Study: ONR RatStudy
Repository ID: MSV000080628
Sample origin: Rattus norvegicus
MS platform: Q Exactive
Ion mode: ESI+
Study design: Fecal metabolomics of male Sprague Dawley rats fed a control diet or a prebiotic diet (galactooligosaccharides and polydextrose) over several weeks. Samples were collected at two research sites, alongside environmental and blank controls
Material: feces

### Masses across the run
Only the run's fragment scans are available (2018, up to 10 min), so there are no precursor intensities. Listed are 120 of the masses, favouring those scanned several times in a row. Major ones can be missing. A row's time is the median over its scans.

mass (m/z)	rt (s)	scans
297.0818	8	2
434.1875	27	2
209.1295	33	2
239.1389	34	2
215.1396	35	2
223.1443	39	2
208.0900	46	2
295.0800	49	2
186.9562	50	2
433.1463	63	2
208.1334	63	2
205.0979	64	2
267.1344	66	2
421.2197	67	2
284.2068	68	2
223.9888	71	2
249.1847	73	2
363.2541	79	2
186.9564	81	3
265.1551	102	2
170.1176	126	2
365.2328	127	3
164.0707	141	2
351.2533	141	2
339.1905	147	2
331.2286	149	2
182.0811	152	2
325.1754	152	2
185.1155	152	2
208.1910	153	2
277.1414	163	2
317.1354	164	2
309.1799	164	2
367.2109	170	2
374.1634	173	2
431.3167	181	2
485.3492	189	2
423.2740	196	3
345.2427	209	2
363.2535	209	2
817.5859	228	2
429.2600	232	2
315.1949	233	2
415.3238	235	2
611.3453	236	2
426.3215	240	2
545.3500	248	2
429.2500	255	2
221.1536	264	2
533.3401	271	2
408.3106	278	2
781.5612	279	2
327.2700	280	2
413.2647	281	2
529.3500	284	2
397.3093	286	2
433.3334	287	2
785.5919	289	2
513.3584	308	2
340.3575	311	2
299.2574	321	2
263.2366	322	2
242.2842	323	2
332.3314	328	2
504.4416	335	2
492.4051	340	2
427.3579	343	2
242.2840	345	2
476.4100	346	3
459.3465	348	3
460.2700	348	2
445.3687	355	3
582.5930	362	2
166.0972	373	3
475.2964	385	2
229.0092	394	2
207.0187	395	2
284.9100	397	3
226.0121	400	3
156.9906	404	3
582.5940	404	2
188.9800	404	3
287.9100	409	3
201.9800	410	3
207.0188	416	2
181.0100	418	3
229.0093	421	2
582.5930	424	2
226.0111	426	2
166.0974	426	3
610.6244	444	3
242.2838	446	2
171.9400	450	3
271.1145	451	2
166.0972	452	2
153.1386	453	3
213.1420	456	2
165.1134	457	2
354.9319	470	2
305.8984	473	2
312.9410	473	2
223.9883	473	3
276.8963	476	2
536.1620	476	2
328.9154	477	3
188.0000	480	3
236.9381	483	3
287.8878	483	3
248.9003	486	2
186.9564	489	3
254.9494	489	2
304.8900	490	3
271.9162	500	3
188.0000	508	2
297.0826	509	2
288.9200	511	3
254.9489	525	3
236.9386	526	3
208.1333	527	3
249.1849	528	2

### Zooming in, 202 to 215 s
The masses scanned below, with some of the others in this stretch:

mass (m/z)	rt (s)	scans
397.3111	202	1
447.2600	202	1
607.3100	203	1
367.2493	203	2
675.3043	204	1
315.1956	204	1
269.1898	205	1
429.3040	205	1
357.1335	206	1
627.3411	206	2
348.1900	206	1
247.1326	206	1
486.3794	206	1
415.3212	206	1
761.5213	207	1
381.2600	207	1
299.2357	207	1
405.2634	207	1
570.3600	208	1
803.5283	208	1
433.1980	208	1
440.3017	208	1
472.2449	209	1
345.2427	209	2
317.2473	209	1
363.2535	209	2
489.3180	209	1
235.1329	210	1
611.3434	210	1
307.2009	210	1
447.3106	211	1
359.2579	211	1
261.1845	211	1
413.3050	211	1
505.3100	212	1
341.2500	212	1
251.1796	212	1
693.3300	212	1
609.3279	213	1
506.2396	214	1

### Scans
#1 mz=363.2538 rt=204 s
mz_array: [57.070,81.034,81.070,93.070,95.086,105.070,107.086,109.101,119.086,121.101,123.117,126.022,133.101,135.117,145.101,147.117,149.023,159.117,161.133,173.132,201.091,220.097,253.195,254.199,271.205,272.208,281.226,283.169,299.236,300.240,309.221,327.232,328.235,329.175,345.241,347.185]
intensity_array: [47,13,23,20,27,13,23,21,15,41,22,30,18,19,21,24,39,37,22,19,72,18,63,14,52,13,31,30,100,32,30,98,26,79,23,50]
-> Ion C22H35O4+, likely [M+H]+ of C22H34O4; structure open. (p = 0.77). Class: Steroids and steroid derivatives.
Fragment ions: m/z 57.070 C4H9+ | m/z 81.034 C5H5O+ | m/z 81.070 C6H9+ | m/z 93.070 C7H9+ | m/z 95.086 C7H11+ | m/z 105.070 C8H9+ | m/z 107.086 C8H11+ | m/z 109.101 C8H13+ | m/z 119.086 C9H11+ | m/z 121.101 C9H13+ | m/z 123.117 C9H15+ | m/z 133.101 C10H13+ | m/z 135.117 C10H15+ | m/z 145.101 C11H13+ | m/z 147.117 C11H15+ | m/z 149.023 C8H5O3+ | m/z 159.117 C12H15+ | m/z 161.133 C12H17+ | m/z 173.132 C13H17+ | m/z 253.195 C19H25+ | m/z 271.205 C19H27O+ (C3H8O3 lost) | m/z 281.226 C21H29+ | m/z 283.169 C19H23O2+ | m/z 299.236 C21H31O+ (CH2O2 + H2O lost) | m/z 309.221 C22H29O+ (3 H2O lost) | m/z 327.232 C22H31O2+ (2 H2O lost) | m/z 345.241 C22H33O3+ (H2O lost)
Candidates for C22H34O4 [M+H]+, with the chance of each: CC(C(=O)O)C1CCC2C3CCC4CC(O)CCC4(C)C3C(=O)CC12C (0.20) | CC1CCC2C3CCC(C(C)C(=O)O)C3(C)CC(=O)C23CCCC(C1)O3 (0.07) | CC1C(=O)OC2CC3C4CCC5CC(O)C(O)CC5(C)C4CCC3(C)C21 (0.06) | something else (0.67)

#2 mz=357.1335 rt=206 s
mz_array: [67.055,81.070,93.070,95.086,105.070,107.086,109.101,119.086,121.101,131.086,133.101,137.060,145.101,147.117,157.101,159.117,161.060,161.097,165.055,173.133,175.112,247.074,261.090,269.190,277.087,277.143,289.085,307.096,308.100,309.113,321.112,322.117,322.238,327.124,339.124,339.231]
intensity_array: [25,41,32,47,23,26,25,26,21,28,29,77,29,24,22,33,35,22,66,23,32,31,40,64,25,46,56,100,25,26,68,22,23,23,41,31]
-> The ion is C20H21O6+. (p = 0.97).
Fragment ions: m/z 67.055 C5H7+ | m/z 81.070 C6H9+ | m/z 93.070 C7H9+ | m/z 95.086 C7H11+ | m/z 105.070 C8H9+ | m/z 107.086 C8H11+ | m/z 109.101 C8H13+ | m/z 119.086 C9H11+ | m/z 121.101 C9H13+ | m/z 131.086 C10H11+ | m/z 133.101 C10H13+ | m/z 137.060 C8H9O2+ | m/z 145.101 C11H13+ | m/z 147.117 C11H15+ | m/z 157.101 C12H13+ | m/z 159.117 C12H15+ | m/z 161.060 C10H9O2+ | m/z 161.097 C11H13O+ | m/z 165.055 C9H9O3+ | m/z 173.133 C13H17+ | m/z 175.112 C12H15O+ | m/z 247.074 C17H11O2+ | m/z 261.090 C18H13O2+ | m/z 277.087 C18H13O3+ | m/z 289.085 C19H13O3+ | m/z 307.096 C19H15O4+ | m/z 309.113 C19H17O4+ (CH4O2 lost) | m/z 321.112 C20H17O4+ (2 H2O lost) | m/z 327.124 C19H19O5+ (CH2O lost) | m/z 339.124 C20H19O5+ (H2O lost)

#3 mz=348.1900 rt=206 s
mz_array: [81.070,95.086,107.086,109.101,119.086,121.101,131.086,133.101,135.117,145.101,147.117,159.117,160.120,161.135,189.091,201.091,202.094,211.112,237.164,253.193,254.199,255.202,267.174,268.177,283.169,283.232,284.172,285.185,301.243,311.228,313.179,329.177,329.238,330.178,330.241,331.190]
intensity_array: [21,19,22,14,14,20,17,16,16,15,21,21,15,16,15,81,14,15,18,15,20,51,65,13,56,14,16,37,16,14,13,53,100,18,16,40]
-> Tentative composition C20H27O5+. The selected precursor is its M+1 isotope peak. (p = 0.75)

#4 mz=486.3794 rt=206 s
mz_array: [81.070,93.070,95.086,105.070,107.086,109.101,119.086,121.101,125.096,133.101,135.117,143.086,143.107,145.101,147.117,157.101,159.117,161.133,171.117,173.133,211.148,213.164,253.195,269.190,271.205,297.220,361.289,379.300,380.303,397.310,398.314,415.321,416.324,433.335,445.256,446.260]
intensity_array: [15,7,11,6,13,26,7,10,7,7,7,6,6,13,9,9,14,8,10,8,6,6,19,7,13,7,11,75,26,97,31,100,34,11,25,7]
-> The ion is C27H52NO6+. (p = 0.99). Class: Steroids and steroid derivatives.
Fragment ions: m/z 81.070 C6H9+ | m/z 93.070 C7H9+ | m/z 95.086 C7H11+ | m/z 105.070 C8H9+ | m/z 107.086 C8H11+ | m/z 109.101 C8H13+ | m/z 119.086 C9H11+ | m/z 121.101 C9H13+ | m/z 125.096 C8H13O+ | m/z 133.101 C10H13+ | m/z 135.117 C10H15+ | m/z 143.086 C11H11+ | m/z 143.107 C8H15O2+ | m/z 145.101 C11H13+ | m/z 147.117 C11H15+ | m/z 157.101 C12H13+ | m/z 159.117 C12H15+ | m/z 161.133 C12H17+ | m/z 171.117 C13H15+ | m/z 173.133 C13H17+ | m/z 211.148 C16H19+ | m/z 213.164 C16H21+ | m/z 253.195 C19H25+ | m/z 397.310 C27H41O2+ | m/z 415.321 C27H43O3+

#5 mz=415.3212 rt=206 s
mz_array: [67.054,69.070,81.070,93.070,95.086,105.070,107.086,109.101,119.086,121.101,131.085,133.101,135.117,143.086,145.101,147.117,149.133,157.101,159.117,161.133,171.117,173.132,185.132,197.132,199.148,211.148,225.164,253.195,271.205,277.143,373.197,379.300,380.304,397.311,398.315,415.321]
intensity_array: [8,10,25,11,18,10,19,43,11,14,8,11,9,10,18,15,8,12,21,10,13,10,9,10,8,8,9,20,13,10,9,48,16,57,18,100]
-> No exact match. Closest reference: 5beta-Bufol, CC(CCCC(C)(O)CO)C1CCC2C3C(O)CC4CC(O)CCC4(C)C3CC(O)C12C ([M+H-2H2O]+ 417.3363), shifted by -2.0157 (-H2). Ion formula C27H43O3+. The link is tentative.
Fragment ions: m/z 93.070 C7H9+ | m/z 95.086 C7H11+ | m/z 105.070 C8H9+ | m/z 107.086 C8H11+ | m/z 109.101 C8H13+ | m/z 119.086 C9H11+ | m/z 121.101 C9H13+ | m/z 131.085 C10H11+ | m/z 133.101 C10H13+ | m/z 135.117 C10H15+ | m/z 143.086 C11H11+ | m/z 145.101 C11H13+ | m/z 147.117 C11H15+ | m/z 149.133 C11H17+ | m/z 157.101 C12H13+ | m/z 159.117 C12H15+ | m/z 161.133 C12H17+ | m/z 171.117 C13H15+ | m/z 173.132 C13H17+ | m/z 185.132 C14H17+ | m/z 197.132 C15H17+ | m/z 199.148 C15H19+ | m/z 211.148 C16H19+ | m/z 225.164 C17H21+ | m/z 253.195 C19H25+ | m/z 271.205 C19H27O+ | m/z 379.300 C27H39O+ (2 H2O lost) | m/z 397.311 C27H41O2+ (H2O lost) | m/z 415.321 precursor

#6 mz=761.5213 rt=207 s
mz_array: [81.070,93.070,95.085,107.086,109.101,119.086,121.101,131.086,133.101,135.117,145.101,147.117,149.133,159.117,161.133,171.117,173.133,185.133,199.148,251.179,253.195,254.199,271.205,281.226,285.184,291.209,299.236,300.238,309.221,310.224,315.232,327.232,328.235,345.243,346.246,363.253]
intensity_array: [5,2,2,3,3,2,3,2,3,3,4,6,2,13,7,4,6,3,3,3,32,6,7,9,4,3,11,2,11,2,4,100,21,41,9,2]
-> Tentative composition C44H73O10+. (p = 0.75).
Fragment ions: m/z 81.070 C6H9+ | m/z 145.101 C11H13+ | m/z 147.117 C11H15+ | m/z 159.117 C12H15+ | m/z 161.133 C12H17+ | m/z 173.133 C13H17+ | m/z 253.195 C19H25+ | m/z 271.205 C19H27O+ | m/z 281.226 C21H29+ | m/z 299.236 C21H31O+ | m/z 309.221 C22H29O+ | m/z 315.232 C21H31O2+ | m/z 327.232 C22H31O2+ | m/z 345.243 C22H33O3+

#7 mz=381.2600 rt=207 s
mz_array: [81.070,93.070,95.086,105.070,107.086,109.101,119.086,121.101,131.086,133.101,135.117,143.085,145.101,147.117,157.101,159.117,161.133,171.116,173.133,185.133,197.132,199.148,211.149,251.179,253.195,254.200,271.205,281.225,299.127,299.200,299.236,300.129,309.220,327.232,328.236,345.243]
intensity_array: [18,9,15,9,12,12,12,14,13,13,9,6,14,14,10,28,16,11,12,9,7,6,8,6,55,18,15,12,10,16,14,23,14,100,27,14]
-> Small ions: 173.133 C13H17+, 171.116 C13H15+, 161.133 C12H17+, 159.117 C12H15+, 147.117 C11H15+, 145.101 C11H13+, 143.085 C11H11+, 135.117 C10H15+, 133.101 C10H13+, 131.086 C10H11+, 121.101 C9H13+, 119.086 C9H11+, 109.101 C8H13+, 107.086 C8H11+, 105.070 C8H9+, 95.086 C7H11+, 93.070 C7H9+, 81.070 C6H9+. No confident formula. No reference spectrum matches.

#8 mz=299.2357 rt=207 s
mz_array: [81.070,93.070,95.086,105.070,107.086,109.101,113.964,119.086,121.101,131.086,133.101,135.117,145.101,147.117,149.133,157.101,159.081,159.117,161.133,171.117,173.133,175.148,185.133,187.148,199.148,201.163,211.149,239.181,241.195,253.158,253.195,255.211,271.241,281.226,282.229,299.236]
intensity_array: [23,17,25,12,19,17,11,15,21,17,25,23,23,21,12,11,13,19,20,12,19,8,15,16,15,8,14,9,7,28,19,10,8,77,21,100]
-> The ion is C21H31O+. (p = 1.00).
Fragment ions: m/z 81.070 C6H9+ | m/z 93.070 C7H9+ | m/z 95.086 C7H11+ | m/z 105.070 C8H9+ | m/z 107.086 C8H11+ | m/z 109.101 C8H13+ | m/z 119.086 C9H11+ | m/z 121.101 C9H13+ | m/z 131.086 C10H11+ | m/z 133.101 C10H13+ | m/z 135.117 C10H15+ | m/z 145.101 C11H13+ | m/z 147.117 C11H15+ | m/z 149.133 C11H17+ | m/z 157.101 C12H13+ | m/z 159.081 C11H11O+ | m/z 159.117 C12H15+ | m/z 161.133 C12H17+ | m/z 171.117 C13H15+ | m/z 173.133 C13H17+ | m/z 175.148 C13H19+ | m/z 185.133 C14H17+ | m/z 187.148 C14H19+ | m/z 199.148 C15H19+ | m/z 201.163 C15H21+ (C6H10O lost) | m/z 211.149 C16H19+ (C5H12O lost) | m/z 239.181 C18H23+ (C3H8O lost) | m/z 241.195 C18H25+ (C3H6O lost) | m/z 253.195 C19H25+ (C2H6O lost) | m/z 255.211 C19H27+ (C2H4O lost) | m/z 271.241 C20H31+ (CO lost) | m/z 281.226 C21H29+ (H2O lost) | m/z 299.236 precursor

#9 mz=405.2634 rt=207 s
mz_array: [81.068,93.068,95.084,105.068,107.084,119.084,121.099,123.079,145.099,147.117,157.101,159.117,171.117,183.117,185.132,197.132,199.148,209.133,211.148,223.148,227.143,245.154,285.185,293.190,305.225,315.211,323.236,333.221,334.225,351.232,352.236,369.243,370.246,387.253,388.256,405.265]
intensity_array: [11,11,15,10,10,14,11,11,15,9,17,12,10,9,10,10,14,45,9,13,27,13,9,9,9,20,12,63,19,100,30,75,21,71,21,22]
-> The ion is C24H37O5+. (p = 1.00). Class: Steroids and steroid derivatives.
Fragment ions: m/z 147.117 C11H15+ | m/z 157.101 C12H13+ | m/z 159.117 C12H15+ | m/z 171.117 C13H15+ | m/z 183.117 C14H15+ | m/z 185.132 C14H17+ | m/z 197.132 C15H17+ | m/z 199.148 C15H19+ | m/z 209.133 C16H17+ | m/z 211.148 C16H19+ | m/z 227.143 C16H19O+ | m/z 245.154 C16H21O2+ | m/z 285.185 C19H25O2+ | m/z 293.190 C21H25O+ | m/z 305.225 C23H29+ | m/z 315.211 C24H27+ | m/z 323.236 C23H31O+ | m/z 333.221 C24H29O+ | m/z 351.232 C24H31O2+ (3 H2O lost) | m/z 369.243 C24H33O3+ (2 H2O lost) | m/z 387.253 C24H35O4+ (H2O lost) | m/z 405.265 precursor

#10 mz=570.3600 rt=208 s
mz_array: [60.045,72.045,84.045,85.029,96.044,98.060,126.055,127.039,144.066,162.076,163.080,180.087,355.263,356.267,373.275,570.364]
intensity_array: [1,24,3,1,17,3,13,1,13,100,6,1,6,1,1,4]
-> Ion C30H52NO9+, likely [M+H]+ of C30H51NO9; structure open. (p = 0.96). Class: Steroids and steroid derivatives.
Fragment ions: m/z 72.045 C3H6NO+ | m/z 96.044 C5H6NO+ | m/z 126.055 C6H8NO2+ | m/z 144.066 C6H10NO3+ | m/z 162.076 C6H12NO4+ | m/z 570.364 precursor

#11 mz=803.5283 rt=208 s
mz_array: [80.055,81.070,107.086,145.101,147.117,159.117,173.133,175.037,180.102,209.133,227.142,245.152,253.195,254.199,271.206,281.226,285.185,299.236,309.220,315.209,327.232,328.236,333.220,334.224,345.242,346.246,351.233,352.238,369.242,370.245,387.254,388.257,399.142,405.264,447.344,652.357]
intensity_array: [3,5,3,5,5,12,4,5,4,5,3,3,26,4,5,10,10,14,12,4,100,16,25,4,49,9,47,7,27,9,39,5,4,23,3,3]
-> Small ions: 159.117 C12H15+, 147.117 C11H15+, 81.070 C6H9+. No confident formula. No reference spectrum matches.

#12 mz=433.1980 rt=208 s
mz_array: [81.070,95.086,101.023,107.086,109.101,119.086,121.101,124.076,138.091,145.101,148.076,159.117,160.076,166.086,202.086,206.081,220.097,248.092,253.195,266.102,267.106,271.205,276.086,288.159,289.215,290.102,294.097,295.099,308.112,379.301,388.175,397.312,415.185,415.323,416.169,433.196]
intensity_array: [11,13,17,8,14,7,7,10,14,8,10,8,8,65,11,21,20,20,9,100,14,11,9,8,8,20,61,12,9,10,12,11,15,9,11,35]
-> The ion is C22H29N2O7+. (p = 0.92).
Fragment ions: m/z 81.070 C6H9+ | m/z 95.086 C7H11+ | m/z 101.023 C4H5O3+ | m/z 107.086 C8H11+ | m/z 109.101 C8H13+ | m/z 119.086 C9H11+ | m/z 121.101 C9H13+ | m/z 124.076 C7H10NO+ | m/z 138.091 C8H12NO+ | m/z 145.101 C11H13+ | m/z 148.076 C9H10NO+ | m/z 159.117 C12H15+ | m/z 160.076 C10H10NO+ | m/z 166.086 C9H12NO2+ | m/z 202.086 C12H12NO2+ | m/z 206.081 C11H12NO3+ | m/z 220.097 C12H14NO3+ | m/z 248.092 C13H14NO4+ | m/z 253.195 C19H25+ | m/z 266.102 C13H16NO5+ | m/z 271.205 C19H27O+ | m/z 276.086 C14H14NO5+ | m/z 288.159 C17H22NO3+ | m/z 289.215 C19H29O2+ | m/z 290.102 C15H16NO5+ | m/z 294.097 C14H16NO6+ | m/z 308.112 C15H18NO6+ | m/z 388.175 C21H26NO6+ (CH3NO lost) | m/z 415.185 C22H27N2O6+ (H2O lost) | m/z 416.169 C22H26NO7+ (NH3 lost) | m/z 433.196 precursor

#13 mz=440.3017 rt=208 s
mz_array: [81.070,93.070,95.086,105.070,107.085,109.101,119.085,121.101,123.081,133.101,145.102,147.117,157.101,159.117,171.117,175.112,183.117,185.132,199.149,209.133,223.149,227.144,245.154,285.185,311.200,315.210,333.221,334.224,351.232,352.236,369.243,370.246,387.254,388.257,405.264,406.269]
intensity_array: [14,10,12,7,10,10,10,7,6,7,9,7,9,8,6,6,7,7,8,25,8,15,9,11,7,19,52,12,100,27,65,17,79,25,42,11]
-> Ion C24H42NO6+, likely [M+NH4]+ of C24H38O6; structure open. (p = 0.89). Class: Steroids and steroid derivatives.
Fragment ions: m/z 81.070 C6H9+ | m/z 93.070 C7H9+ | m/z 95.086 C7H11+ | m/z 105.070 C8H9+ | m/z 107.085 C8H11+ | m/z 109.101 C8H13+ | m/z 119.085 C9H11+ | m/z 121.101 C9H13+ | m/z 123.081 C8H11O+ | m/z 133.101 C10H13+ | m/z 145.102 C11H13+ | m/z 147.117 C11H15+ | m/z 157.101 C12H13+ | m/z 159.117 C12H15+ | m/z 171.117 C13H15+ | m/z 175.112 C12H15O+ | m/z 183.117 C14H15+ | m/z 185.132 C14H17+ | m/z 199.149 C15H19+ | m/z 209.133 C16H17+ | m/z 223.149 C17H19+ | m/z 227.144 C16H19O+ | m/z 311.200 C21H27O2+ | m/z 351.232 C24H31O2+ | m/z 369.243 C24H33O3+ | m/z 387.254 C24H35O4+ (2 H2O + NH3 lost) | m/z 405.264 C24H37O5+ (H2O + NH3 lost)
Candidates for C24H38O6 [M+NH4]+, with the chance of each: CC(CCC(=O)O)C1CCC2C3C(=O)C(O)C4CC(O)CCC4(C)C3CC(O)C12C (0.15) | CC(CCC(=O)O)C1CCC2C3C(O)CC4CC(O)CCC4(C)C3C(=O)C(O)C12C (0.11) | CC(CCC(=O)O)C1CCC2C3C(O)CC4CC(=O)C(O)CC4(C)C3CC(O)C12C (0.05) | something else (0.69)

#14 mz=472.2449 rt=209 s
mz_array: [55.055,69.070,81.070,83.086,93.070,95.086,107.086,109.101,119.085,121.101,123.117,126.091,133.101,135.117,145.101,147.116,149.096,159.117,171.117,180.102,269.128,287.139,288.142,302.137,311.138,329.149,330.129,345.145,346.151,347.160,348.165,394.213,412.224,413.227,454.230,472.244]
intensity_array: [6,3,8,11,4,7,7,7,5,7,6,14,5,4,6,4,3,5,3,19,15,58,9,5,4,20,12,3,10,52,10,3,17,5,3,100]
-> Tentative composition C25H34N3O6+. (p = 0.59).
Fragment ions: m/z 55.055 C4H7+ | m/z 69.070 C5H9+ | m/z 81.070 C6H9+ | m/z 83.086 C6H11+ | m/z 93.070 C7H9+ | m/z 95.086 C7H11+ | m/z 107.086 C8H11+ | m/z 109.101 C8H13+ | m/z 119.085 C9H11+ | m/z 121.101 C9H13+ | m/z 123.117 C9H15+ | m/z 126.091 C7H12NO+ | m/z 133.101 C10H13+ | m/z 135.117 C10H15+ | m/z 145.101 C11H13+ | m/z 147.116 C11H15+ | m/z 149.096 C10H13O+ | m/z 159.117 C12H15+ | m/z 171.117 C13H15+ | m/z 180.102 C10H14NO2+ | m/z 269.128 C16H17N2O2+ | m/z 287.139 C16H19N2O3+ | m/z 302.137 C17H20NO4+ | m/z 311.138 C18H19N2O3+ | m/z 329.149 C18H21N2O4+ | m/z 345.145 C18H21N2O5+ | m/z 346.151 C18H22N2O5+• | m/z 347.160 C18H23N2O5+ | m/z 394.213 C23H28N3O3+ (C2H6O3 lost) | m/z 412.224 C23H30N3O4+ (C2H4O2 lost) | m/z 472.244 precursor

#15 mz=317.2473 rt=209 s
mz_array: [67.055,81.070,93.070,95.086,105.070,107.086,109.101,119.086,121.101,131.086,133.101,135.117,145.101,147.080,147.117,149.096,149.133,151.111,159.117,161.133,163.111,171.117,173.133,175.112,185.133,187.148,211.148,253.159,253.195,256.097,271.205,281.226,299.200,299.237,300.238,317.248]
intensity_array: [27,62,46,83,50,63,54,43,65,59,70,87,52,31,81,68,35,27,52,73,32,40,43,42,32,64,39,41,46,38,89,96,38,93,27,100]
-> Ion C21H33O2+, likely [M+H]+ of C21H32O2; structure open. (p = 0.88). Class: Steroids and steroid derivatives.
Fragment ions: m/z 67.055 C5H7+ | m/z 81.070 C6H9+ | m/z 93.070 C7H9+ | m/z 95.086 C7H11+ | m/z 105.070 C8H9+ | m/z 107.086 C8H11+ | m/z 109.101 C8H13+ | m/z 119.086 C9H11+ | m/z 121.101 C9H13+ | m/z 131.086 C10H11+ | m/z 133.101 C10H13+ | m/z 135.117 C10H15+ | m/z 145.101 C11H13+ | m/z 147.080 C10H11O+ | m/z 147.117 C11H15+ | m/z 149.096 C10H13O+ | m/z 149.133 C11H17+ | m/z 151.111 C10H15O+ | m/z 159.117 C12H15+ | m/z 161.133 C12H17+ | m/z 163.111 C11H15O+ | m/z 171.117 C13H15+ | m/z 173.133 C13H17+ | m/z 175.112 C12H15O+ | m/z 185.133 C14H17+ | m/z 187.148 C14H19+ | m/z 253.195 C19H25+ | m/z 271.205 C19H27O+ (C2H6O lost) | m/z 281.226 C21H29+ (2 H2O lost) | m/z 299.237 C21H31O+ (H2O lost) | m/z 317.248 precursor
Candidates for C21H32O2 [M+H]+, with the chance of each: 3-Hydroxypregn-14-ene-20-one, CC(=O)C1CC=C2C3CCC4CC(O)CCC4(C)C3CCC21C (0.14) | C#CC1CC(O)CC2CCC3C4CCC(O)C4(C)CCC3C12C (0.06) | pregn-20-yne-3,17-diol, (3alpha,5beta,17alpha)-, C#CC1(O)CCC2C3CCC4CC(O)CCC4(C)C3CCC21C (0.04) | CC12CCC(O)CC1CCC1C2CCC23CCC(=O)C2CCC13 (0.03) | something else (0.73)

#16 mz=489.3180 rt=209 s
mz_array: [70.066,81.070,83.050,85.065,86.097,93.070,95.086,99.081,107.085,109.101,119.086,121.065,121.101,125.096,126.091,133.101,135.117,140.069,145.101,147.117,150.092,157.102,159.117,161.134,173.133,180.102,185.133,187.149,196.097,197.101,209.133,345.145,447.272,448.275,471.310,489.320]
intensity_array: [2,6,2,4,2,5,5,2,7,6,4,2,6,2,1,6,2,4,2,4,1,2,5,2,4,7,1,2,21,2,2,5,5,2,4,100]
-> Neutral losses: H2O to 471.310, C3H6 to 447.272. Tentative formulas, best first: C24H45N2O8+, score 0.58. Top candidate: [M+H]+ of C24H44N2O8. If C24H45N2O8+: peaks explained: 471.310 C24H43N2O7+, 447.272 C21H39N2O8+, 209.133 C16H17+, 196.097 C10H14NO3+, 187.149 C14H19+, 185.133 C14H17+, 180.102 C10H14NO2+, 173.133 C13H17+, 159.117 C12H15+, 157.102 C12H13+, 150.092 C9H12NO+, 147.117 C11H15+, 145.101 C11H13+, 135.117 C10H15+, 133.101 C10H13+, 126.091 C7H12NO+, 125.096 C8H13O+, 121.101 C9H13+, 121.065 C8H9O+, 119.086 C9H11+, 109.101 C8H13+, 107.085 C8H11+, 99.081 C6H11O+, 95.086 C7H11+, 93.070 C7H9+, 86.097 C5H12N+, 85.065 C5H9O+, 83.050 C5H7O+, 81.070 C6H9+, 70.066 C4H8N+. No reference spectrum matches.

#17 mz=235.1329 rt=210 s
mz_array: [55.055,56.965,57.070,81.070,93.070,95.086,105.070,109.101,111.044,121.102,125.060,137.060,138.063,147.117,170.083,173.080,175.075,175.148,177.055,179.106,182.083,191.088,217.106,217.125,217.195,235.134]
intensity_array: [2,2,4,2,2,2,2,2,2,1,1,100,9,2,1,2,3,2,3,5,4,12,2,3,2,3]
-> Ion C14H19O3+, likely [M+H]+ of C14H18O3; structure open. (p = 0.88).
Fragment ions: m/z 57.070 C4H9+ | m/z 137.060 C8H9O2+ (C6H10O lost) | m/z 179.106 C11H15O2+ (C3H4O lost) | m/z 235.134 precursor

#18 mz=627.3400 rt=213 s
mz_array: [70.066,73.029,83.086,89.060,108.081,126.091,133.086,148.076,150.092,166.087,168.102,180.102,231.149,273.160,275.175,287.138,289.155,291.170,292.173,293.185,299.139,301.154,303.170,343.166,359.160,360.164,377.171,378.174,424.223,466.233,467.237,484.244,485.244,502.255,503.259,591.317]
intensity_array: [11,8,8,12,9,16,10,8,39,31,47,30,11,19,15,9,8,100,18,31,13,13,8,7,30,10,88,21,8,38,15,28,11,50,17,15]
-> Ion C33H47N4O8+, likely [M+H]+ of C33H46N4O8; structure open. (p = 0.94). Class: Tetrapyrroles and derivatives.
Fragment ions: m/z 70.066 C4H8N+ | m/z 73.029 C3H5O2+ | m/z 83.086 C6H11+ | m/z 108.081 C7H10N+ | m/z 126.091 C7H12NO+ | m/z 148.076 C9H10NO+ | m/z 150.092 C9H12NO+ | m/z 166.087 C9H12NO2+ | m/z 168.102 C9H14NO2+ | m/z 180.102 C10H14NO2+ | m/z 231.149 C14H19N2O+ | m/z 273.160 C16H21N2O2+ | m/z 275.175 C16H23N2O2+ | m/z 287.138 C16H19N2O3+ | m/z 289.155 C16H21N2O3+ | m/z 291.170 C16H23N2O3+ | m/z 293.185 C16H25N2O3+ | m/z 299.139 C17H19N2O3+ | m/z 301.154 C17H21N2O3+ | m/z 303.170 C17H23N2O3+ | m/z 343.166 C19H23N2O4+ | m/z 359.160 C19H23N2O5+ | m/z 377.171 C19H25N2O6+ | m/z 424.223 C24H30N3O4+ | m/z 466.233 C26H32N3O5+ | m/z 484.244 C26H34N3O6+ | m/z 485.244 C30H33N2O4+ | m/z 502.255 C26H36N3O7+ | m/z 591.317 C33H43N4O6+ (2 H2O lost)

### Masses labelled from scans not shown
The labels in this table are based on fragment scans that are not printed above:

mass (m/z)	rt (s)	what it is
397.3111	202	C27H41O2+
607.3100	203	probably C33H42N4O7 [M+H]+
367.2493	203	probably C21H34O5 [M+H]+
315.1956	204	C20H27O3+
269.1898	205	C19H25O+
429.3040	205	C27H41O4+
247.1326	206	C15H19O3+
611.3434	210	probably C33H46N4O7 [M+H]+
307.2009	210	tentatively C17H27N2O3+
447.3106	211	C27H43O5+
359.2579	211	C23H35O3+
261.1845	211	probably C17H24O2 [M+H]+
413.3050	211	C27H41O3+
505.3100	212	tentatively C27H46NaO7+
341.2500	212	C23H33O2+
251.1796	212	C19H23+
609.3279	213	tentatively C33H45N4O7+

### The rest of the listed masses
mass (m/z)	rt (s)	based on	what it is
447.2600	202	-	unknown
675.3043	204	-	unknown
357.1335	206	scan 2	C20H21O6+
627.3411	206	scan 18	probably C33H46N4O8 [M+H]+
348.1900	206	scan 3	perhaps an isotope peak of C20H27O5+
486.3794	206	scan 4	C27H52NO6+
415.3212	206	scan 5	C27H43O3+
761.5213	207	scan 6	tentatively C44H73O10+
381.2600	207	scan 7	unknown
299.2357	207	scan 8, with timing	probably [M+H-H2O]+ of the molecule that gives 317.2473 (C21H32O2)
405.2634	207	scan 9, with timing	probably [M+H-H2O]+ of the molecule that gives 440.3017 (C24H38O6)
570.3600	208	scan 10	probably C30H51NO9 [M+H]+
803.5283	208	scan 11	unknown
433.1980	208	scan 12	C22H29N2O7+
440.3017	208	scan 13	probably C24H38O6 [M+NH4]+
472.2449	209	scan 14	tentatively C25H34N3O6+
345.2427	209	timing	probably [M+H-H2O]+ of the molecule that gives 363.2535 (C22H34O4)
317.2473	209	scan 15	probably C21H32O2 [M+H]+
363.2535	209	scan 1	probably C22H34O4 [M+H]+
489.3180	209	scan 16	unknown
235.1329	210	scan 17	probably C14H18O3 [M+H]+
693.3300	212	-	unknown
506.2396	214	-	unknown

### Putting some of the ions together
- At 208 s, 2 masses probably come from one molecule, C24H38O6: 440.3017 [M+NH4]+ and 405.2634 [M+H-H2O]+.
- At 209 s, 2 masses probably come from one molecule, C21H32O2: 317.2473 [M+H]+ and 299.2357 [M+H-H2O]+.
- At 209 s, 2 masses probably come from one molecule, C22H34O4: 363.2535 [M+H]+ and 345.2427 [M+H-H2O]+.